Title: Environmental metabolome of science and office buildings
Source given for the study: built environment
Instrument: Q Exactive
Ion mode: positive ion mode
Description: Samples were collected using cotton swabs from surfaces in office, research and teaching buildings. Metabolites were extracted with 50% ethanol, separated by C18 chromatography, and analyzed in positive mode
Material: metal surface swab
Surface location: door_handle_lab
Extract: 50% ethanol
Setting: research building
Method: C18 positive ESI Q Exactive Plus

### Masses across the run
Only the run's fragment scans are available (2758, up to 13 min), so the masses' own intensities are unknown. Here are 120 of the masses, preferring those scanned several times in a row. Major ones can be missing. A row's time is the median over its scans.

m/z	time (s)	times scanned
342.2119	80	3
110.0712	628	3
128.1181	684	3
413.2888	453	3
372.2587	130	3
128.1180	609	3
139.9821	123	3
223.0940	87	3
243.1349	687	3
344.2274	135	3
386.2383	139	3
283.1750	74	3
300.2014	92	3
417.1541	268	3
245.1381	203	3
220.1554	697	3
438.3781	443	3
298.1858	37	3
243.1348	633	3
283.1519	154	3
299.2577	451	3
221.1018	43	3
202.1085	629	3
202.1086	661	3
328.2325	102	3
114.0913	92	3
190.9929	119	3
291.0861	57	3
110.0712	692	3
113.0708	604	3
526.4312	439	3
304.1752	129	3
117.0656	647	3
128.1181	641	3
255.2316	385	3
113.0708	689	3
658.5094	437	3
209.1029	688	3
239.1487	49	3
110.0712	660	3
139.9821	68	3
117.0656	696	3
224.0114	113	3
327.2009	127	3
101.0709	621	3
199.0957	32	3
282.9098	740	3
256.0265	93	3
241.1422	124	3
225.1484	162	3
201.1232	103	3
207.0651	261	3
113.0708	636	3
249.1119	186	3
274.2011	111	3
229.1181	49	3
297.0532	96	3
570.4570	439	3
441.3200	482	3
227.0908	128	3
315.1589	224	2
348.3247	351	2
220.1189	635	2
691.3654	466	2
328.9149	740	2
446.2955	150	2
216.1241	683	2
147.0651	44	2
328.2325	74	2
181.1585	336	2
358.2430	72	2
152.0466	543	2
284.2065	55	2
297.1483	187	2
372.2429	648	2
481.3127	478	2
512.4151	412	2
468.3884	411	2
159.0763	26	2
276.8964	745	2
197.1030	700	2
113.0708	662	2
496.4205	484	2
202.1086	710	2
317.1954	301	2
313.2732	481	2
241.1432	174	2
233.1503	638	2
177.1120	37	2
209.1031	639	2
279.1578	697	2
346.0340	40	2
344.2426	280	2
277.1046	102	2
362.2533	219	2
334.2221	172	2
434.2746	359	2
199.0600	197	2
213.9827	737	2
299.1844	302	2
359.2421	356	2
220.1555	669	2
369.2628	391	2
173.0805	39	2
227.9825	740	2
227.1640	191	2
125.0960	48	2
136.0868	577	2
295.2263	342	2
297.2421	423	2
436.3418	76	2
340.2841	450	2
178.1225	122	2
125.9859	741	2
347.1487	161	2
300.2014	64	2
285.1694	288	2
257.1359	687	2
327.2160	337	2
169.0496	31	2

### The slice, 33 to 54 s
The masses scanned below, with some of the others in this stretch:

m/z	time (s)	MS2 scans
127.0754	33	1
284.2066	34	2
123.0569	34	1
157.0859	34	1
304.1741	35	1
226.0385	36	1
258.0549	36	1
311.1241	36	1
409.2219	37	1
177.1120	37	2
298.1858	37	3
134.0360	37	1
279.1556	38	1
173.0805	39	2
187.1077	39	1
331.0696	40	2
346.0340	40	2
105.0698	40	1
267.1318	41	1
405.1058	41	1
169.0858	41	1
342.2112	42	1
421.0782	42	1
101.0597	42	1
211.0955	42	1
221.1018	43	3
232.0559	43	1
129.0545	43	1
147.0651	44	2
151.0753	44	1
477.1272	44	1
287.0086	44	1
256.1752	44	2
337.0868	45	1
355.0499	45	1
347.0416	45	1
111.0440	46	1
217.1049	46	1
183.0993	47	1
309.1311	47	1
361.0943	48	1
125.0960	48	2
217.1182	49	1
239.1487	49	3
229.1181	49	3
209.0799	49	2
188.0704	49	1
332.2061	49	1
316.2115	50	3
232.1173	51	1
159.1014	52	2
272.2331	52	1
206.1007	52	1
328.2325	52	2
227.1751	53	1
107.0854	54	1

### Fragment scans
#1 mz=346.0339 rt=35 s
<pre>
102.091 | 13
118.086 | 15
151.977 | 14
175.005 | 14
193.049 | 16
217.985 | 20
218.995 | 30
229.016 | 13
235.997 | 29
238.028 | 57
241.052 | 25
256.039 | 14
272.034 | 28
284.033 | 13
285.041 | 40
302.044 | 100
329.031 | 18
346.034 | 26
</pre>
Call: Probably not a sample metabolite as such: iron adduct ion, FeC12H18O8+. Estimated probability 0.85.

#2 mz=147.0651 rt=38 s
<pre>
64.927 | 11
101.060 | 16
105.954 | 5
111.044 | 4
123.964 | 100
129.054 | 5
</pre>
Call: Composition C6H11O4+; not identified further. Some main peaks are unassigned, so the spectrum may be mixed.

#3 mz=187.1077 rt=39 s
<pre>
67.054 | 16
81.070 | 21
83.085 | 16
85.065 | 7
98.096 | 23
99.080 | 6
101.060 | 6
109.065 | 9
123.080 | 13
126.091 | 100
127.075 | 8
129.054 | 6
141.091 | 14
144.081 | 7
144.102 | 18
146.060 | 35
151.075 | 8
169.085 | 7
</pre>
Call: C8H15N2O3+; most likely C8H14N2O3 as [M+H]+. No structure assigned. Estimated probability 0.79.
Peak assignments:
m/z 67.054 C5H7+ (loss of C3H8N2O3)
m/z 81.070 C6H9+ (loss of C2H6N2O3)
m/z 83.085 C6H11+ (loss of C2H4N2O3)
m/z 85.065 C5H9O+ (loss of C3H6N2O2)
m/z 98.096 C6H12N+ (loss of C2H3NO3)
m/z 99.080 C6H11O+ (loss of C2H4N2O2)
m/z 101.060 C5H9O2+ (loss of C3H6N2O)
m/z 109.065 C7H9O+ (loss of CH6N2O2)
m/z 126.091 C7H12NO+ (loss of CH3NO2)
m/z 127.075 C7H11O2+ (loss of CH4N2O)
m/z 129.054 C6H9O3+ (loss of C2H6N2)
m/z 144.102 C7H14NO2+ (loss of HNCO)

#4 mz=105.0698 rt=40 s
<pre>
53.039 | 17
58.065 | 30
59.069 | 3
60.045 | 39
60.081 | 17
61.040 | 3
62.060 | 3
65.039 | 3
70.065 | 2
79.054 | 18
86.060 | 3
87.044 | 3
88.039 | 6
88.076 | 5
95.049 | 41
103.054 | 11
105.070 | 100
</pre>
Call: Composition C8H9+; not identified further. A better scan would help confirm this.

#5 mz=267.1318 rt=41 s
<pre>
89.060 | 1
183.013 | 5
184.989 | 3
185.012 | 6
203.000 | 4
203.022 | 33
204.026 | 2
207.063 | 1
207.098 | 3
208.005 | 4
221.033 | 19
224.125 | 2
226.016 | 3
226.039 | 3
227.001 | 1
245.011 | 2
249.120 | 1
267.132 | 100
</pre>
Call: Tentative composition C11H20N2NaO4+. This ion alone may not settle the call.

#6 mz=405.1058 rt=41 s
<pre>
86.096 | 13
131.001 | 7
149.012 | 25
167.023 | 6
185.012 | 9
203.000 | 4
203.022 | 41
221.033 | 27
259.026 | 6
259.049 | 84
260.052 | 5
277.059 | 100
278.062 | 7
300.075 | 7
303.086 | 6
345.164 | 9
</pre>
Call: Mass differences fit C6H10O4 to 259.049. Small ions: 86.096 C5H12N+. No confident formula. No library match.

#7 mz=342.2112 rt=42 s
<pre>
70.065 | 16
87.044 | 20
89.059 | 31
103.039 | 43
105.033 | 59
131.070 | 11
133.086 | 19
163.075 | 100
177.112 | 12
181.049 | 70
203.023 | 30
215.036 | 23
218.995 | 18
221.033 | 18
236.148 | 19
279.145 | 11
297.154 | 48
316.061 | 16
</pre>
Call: C14H32NO8+; most likely C14H28O8 as [M+NH4]+. No structure assigned. A better scan would help confirm this. Estimated probability 0.77.
Peak assignments:
m/z 87.044 C4H7O2+
m/z 89.059 C4H9O2+
m/z 103.039 C4H7O3+
m/z 105.033 C7H5O+
m/z 131.070 C6H11O3+
m/z 133.086 C6H13O3+
m/z 163.075 C10H11O2+
m/z 177.112 C8H17O4+ (loss of C6H15NO4)
m/z 181.049 C9H9O4+
m/z 297.154 C12H25O8+ (loss of C2H7N)

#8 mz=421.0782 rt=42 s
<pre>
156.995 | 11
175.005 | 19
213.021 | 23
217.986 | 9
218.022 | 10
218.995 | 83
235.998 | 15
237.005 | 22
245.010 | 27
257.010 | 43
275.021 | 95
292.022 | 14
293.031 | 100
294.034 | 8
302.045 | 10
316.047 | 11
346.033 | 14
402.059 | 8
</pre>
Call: Mass differences fit C6H10O4 to 275.021. No confident formula. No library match.

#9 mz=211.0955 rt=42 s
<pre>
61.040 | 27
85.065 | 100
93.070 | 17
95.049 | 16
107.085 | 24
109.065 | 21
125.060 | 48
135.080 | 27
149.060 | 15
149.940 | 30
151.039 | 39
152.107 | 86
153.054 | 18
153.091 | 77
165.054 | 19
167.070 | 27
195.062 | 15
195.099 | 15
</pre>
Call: Mass differences fit C2H6O to 165.054. Small ions: 153.054 C8H9O3+, 135.080 C9H11O+, 125.060 C7H9O2+, 109.065 C7H9O+, 107.085 C8H11+, 95.049 C6H7O+, 93.070 C7H9+, 85.065 C5H9O+. No confident formula. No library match.

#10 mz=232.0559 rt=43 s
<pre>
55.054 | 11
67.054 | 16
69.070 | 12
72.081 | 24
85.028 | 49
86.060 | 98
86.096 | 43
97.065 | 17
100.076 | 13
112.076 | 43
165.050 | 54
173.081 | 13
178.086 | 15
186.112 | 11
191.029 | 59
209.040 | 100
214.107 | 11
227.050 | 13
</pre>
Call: No confident formula. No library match.

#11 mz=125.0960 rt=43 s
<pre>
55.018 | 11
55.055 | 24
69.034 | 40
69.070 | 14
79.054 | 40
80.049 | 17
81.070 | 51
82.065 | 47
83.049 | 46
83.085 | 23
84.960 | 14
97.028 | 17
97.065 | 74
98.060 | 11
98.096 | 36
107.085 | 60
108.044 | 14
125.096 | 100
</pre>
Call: C8H13O+; most likely C8H12O as [M+H]+. No structure assigned. Estimated probability 0.75.
Peak assignments:
m/z 55.018 C3H3O+ (loss of C5H10)
m/z 55.055 C4H7+ (loss of C4H6O)
m/z 69.034 C4H5O+ (loss of C4H8)
m/z 69.070 C5H9+ (loss of C3H4O)
m/z 79.054 C6H7+ (loss of C2H6O)
m/z 81.070 C6H9+ (loss of C2H4O)
m/z 83.049 C5H7O+ (loss of C3H6)
m/z 83.085 C6H11+ (loss of C2H2O)
m/z 97.065 C6H9O+ (loss of C2H4)
m/z 107.085 C8H11+ (loss of H2O)
m/z 125.096 C8H13O+ (precursor)
Structure candidates for C8H12O [M+H]+, most likely first:
5-ethyl-4-methylcyclopent-2-en-1-one, CCC1C(=O)C=CC1C 0.08
2,3-Dimethyl-2-cyclohexen-1-one, CC1=C(C)C(=O)CCC1 0.07
something else 0.85

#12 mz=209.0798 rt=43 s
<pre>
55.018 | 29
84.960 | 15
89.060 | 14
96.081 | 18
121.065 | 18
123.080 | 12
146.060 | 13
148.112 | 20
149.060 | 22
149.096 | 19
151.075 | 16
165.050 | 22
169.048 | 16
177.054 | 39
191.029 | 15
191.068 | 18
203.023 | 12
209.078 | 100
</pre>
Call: Mass differences fit H2O to 191.068, CH4O to 177.054, C2H4O2 to 149.060, C3H2O3 to 123.080. Small ions: 151.075 C9H11O2+, 149.096 C10H13O+, 123.080 C8H11O+, 121.065 C8H9O+, 89.060 C4H9O2+, 55.018 C3H3O+. Often a marker: 89.060 (polyethylene glycol unit); isomers are possible. No confident formula. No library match.

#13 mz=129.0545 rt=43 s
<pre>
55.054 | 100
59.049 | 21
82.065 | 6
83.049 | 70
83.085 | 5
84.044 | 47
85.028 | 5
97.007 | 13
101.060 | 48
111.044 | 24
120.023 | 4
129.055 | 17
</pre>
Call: C6H9O3+; most likely C6H8O3 as [M+H]+. No structure assigned. Estimated probability 0.79. Class: Lactones.
Peak assignments:
m/z 55.054 C4H7+ (loss of C2H2O3)
m/z 59.049 C3H7O+ (loss of C3H2O2)
m/z 83.049 C5H7O+ (loss of CH2O2)
m/z 85.028 C4H5O2+ (loss of C2H4O)
m/z 101.060 C5H9O2+ (loss of CO)
m/z 111.044 C6H7O2+ (loss of H2O)
m/z 129.055 C6H9O3+ (precursor)
Structure candidates for C6H8O3 [M+H]+, most likely first:
Oxepane-2,7-dione, O=C1CCCCC(=O)O1 0.14
something else 0.86

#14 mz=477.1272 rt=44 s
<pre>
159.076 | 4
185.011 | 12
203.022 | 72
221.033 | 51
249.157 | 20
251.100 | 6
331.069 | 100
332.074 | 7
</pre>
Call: Likely metal adduct ion. Estimated probability 0.73.

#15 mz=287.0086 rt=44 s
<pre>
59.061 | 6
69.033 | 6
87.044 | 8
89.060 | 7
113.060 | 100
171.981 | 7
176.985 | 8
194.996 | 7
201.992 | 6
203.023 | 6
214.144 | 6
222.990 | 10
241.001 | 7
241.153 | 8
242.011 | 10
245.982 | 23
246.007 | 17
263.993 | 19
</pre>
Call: Probably not a sample metabolite as such: iron adduct ion, FeC6H16N2O5Cl+. Estimated probability 0.78.

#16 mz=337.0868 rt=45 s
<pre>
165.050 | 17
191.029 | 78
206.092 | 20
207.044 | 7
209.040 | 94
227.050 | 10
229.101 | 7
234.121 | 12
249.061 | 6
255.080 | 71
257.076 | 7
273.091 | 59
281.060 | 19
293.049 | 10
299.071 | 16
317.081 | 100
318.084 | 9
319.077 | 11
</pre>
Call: Mass differences fit H2O to 319.077, HF to 317.081, C6H10O4 to 191.029. Candidate ion formulas, none certain: C20H14FO4+ 0.27. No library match.

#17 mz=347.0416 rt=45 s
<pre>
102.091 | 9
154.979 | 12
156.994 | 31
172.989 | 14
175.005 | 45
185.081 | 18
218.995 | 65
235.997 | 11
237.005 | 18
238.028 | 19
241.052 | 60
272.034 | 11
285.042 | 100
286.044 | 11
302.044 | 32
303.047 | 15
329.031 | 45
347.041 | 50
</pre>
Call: Likely metal adduct ion. Estimated probability 0.59.

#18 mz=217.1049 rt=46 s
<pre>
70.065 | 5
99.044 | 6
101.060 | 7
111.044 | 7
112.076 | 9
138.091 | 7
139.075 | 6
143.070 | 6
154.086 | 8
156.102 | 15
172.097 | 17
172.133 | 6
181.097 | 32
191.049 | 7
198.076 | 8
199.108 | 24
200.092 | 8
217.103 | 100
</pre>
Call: Small ions: 172.097 C8H14NO3+, 143.070 C7H11O3+, 139.075 C8H11O2+, 138.091 C8H12NO+, 112.076 C6H10NO+, 99.044 C5H7O2+, 70.065 C4H8N+. Often a marker: 70.065 (proline immonium); isomers are possible. No confident formula. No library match.

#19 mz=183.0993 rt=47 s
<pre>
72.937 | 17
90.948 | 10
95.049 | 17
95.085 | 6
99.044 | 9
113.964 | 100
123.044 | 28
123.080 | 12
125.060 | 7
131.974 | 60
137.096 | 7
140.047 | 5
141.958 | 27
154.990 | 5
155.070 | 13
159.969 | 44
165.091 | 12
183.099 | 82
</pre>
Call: Tentative composition C6H11N6O+. A better scan would help confirm this. Some main peaks are unassigned, so the spectrum may be mixed.

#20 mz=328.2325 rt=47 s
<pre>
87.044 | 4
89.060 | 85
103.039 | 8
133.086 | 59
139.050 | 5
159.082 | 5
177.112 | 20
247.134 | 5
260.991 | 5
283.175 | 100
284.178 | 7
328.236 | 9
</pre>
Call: Tentatively CCOCCOCCOCCOCCOCCOCCO (C14H30O7, [M+NH4]+). Estimated probability 0.61.
Peak assignments:
m/z 87.044 C4H7O2+
m/z 89.060 C4H9O2+
m/z 103.039 C4H7O3+
m/z 133.086 C6H13O3+
m/z 177.112 C8H17O4+
m/z 283.175 C12H27O7+ (loss of C2H7N)
m/z 328.236 C14H34NO7+ (precursor)
Structure candidates for C14H30O7 [M+NH4]+, most likely first:
CCOCCOCCOCCOCCOCCOCCO 0.61
something else 0.39

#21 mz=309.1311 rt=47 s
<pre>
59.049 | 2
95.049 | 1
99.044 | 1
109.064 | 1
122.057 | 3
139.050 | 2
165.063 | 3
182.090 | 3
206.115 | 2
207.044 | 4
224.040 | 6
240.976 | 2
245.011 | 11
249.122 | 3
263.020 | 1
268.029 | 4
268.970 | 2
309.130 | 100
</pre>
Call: Tentative composition C14H22NaO6+. This ion alone may not settle the call.

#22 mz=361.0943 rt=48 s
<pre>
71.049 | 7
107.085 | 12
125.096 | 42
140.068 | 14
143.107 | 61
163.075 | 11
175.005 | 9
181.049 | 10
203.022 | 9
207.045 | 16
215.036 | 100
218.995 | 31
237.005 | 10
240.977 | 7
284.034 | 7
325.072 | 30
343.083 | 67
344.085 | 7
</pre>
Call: Mass differences fit H2O to 343.083, 2 H2O to 325.072, C6H10O4 to 215.036. Small ions: 143.107 C8H15O2+, 125.096 C8H13O+, 107.085 C8H11+, 71.049 C4H7O+. Candidate ion formulas, none certain: C18H18ClN2O4+ 0.24; C17H18N2O5P+ 0.12. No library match.

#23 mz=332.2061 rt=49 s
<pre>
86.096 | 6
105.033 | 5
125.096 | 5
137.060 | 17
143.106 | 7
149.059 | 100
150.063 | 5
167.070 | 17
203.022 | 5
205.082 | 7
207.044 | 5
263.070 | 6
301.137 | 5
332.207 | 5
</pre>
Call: C16H30NO6+; most likely C16H26O6 as [M+NH4]+. No structure assigned. A better scan would help confirm this. Estimated probability 0.72.
Peak assignments:
m/z 105.033 C7H5O+
m/z 125.096 C8H13O+
m/z 137.060 C8H9O2+
m/z 143.106 C8H15O2+ (loss of C8H15NO4)
m/z 149.059 C9H9O2+
m/z 167.070 C9H11O3+
m/z 332.207 C16H30NO6+ (precursor)

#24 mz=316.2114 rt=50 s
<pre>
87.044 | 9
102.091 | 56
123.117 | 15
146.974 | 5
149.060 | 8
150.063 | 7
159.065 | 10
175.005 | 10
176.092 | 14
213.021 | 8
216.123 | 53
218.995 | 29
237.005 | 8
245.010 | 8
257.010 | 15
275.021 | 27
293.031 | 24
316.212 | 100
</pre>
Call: C16H30NO5+; most likely C16H29NO5 as [M+H]+. No structure assigned. Estimated probability 0.79.
Peak assignments:
m/z 87.044 C4H7O2+
m/z 102.091 C5H12NO+
m/z 123.117 C9H15+ (loss of C7H15NO5)
m/z 149.060 C9H9O2+
m/z 159.065 C7H11O4+ (loss of C9H19NO)
m/z 176.092 C7H14NO4+ (loss of C9H16O)
m/z 216.123 C10H18NO4+ (loss of C6H12O)
m/z 316.212 C16H30NO5+ (precursor)
Structure candidates for C16H29NO5 [M+H]+, most likely first:
COC(=O)CCC(=O)OCCN1C(C)(C)CC(O)CC1(C)C 0.21
C=C(CC(=O)OC)OOCCN1C(C)(C)CC(O)CC1(C)C 0.14
something else 0.65

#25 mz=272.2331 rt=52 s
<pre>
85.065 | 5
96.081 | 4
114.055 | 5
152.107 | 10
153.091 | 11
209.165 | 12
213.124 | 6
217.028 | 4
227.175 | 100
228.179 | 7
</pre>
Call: Mass differences fit C2H7N to 227.175. Small ions: 114.055 C5H8NO2+. Candidate ion formulas, none certain: C14H30N3O2+ 0.14. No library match.

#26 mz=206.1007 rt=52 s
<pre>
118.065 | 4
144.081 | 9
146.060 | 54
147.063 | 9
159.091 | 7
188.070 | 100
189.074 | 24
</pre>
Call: Likely Tryptophan, NC(Cc1c[nH]c2ccccc12)C(=O)O (C11H12N2O2, [M+H]+). What was isolated is the M+1 isotope of that ion. Estimated probability 0.72.

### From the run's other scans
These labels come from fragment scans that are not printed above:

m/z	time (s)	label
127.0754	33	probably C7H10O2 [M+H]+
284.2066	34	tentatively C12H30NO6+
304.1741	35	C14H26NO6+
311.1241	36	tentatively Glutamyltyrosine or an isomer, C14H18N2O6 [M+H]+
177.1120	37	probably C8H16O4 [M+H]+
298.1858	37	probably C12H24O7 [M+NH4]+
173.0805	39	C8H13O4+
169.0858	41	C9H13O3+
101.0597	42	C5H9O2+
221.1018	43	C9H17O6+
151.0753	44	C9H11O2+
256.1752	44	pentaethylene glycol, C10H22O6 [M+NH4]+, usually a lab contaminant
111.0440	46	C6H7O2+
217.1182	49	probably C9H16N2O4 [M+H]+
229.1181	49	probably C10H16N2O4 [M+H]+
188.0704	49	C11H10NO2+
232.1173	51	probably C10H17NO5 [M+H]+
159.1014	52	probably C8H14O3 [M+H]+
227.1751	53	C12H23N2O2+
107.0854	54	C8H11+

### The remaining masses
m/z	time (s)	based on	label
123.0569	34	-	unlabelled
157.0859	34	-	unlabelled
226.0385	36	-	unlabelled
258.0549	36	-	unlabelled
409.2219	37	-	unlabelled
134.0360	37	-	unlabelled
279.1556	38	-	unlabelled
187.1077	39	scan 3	probably C8H14N2O3 [M+H]+
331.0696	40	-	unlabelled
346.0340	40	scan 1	probably an iron adduct ion
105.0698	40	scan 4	probably C8H9+
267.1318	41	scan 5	tentatively C11H20N2NaO4+
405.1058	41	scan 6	unlabelled
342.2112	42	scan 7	probably C14H28O8 [M+NH4]+
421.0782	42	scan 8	unlabelled
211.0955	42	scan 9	unlabelled
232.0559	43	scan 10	unlabelled
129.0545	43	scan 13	probably C6H8O3 [M+H]+
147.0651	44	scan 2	probably C6H11O4+ (the spectrum may be mixed)
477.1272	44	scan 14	probably a metal adduct ion
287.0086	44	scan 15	probably an iron adduct ion
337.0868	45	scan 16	unlabelled
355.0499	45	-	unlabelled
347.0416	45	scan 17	probably a metal adduct ion
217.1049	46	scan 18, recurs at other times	unlabelled (perhaps background, or a peak's tail)
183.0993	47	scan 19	tentatively C6H11N6O+ (the spectrum may be mixed)
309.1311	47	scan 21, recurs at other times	tentatively C14H22NaO6+ (perhaps background, or a peak's tail)
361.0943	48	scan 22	unlabelled
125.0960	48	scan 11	probably C8H12O [M+H]+
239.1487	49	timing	probably [M+H]+ of the molecule that gives 256.1752 (pentaethylene glycol), usually a lab contaminant
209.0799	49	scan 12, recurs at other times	unlabelled (perhaps background, or a peak's tail)
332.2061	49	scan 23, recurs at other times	probably C16H26O6 [M+NH4]+ (perhaps background, or a peak's tail)
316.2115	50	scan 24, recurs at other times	probably C16H29NO5 [M+H]+ (perhaps background, or a peak's tail)
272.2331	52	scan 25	unlabelled
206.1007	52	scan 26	perhaps an isotope peak of C11H13N2O2+
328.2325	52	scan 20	tentatively CCOCCOCCOCCOCCOCCOCCO, C14H30O7 [M+NH4]+, usually a lab contaminant

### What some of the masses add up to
- At 44 s, 2 masses probably come from one molecule, pentaethylene glycol (C10H22O6), usually a lab contaminant: 256.1752 [M+NH4]+ and 239.1487 [M+H]+.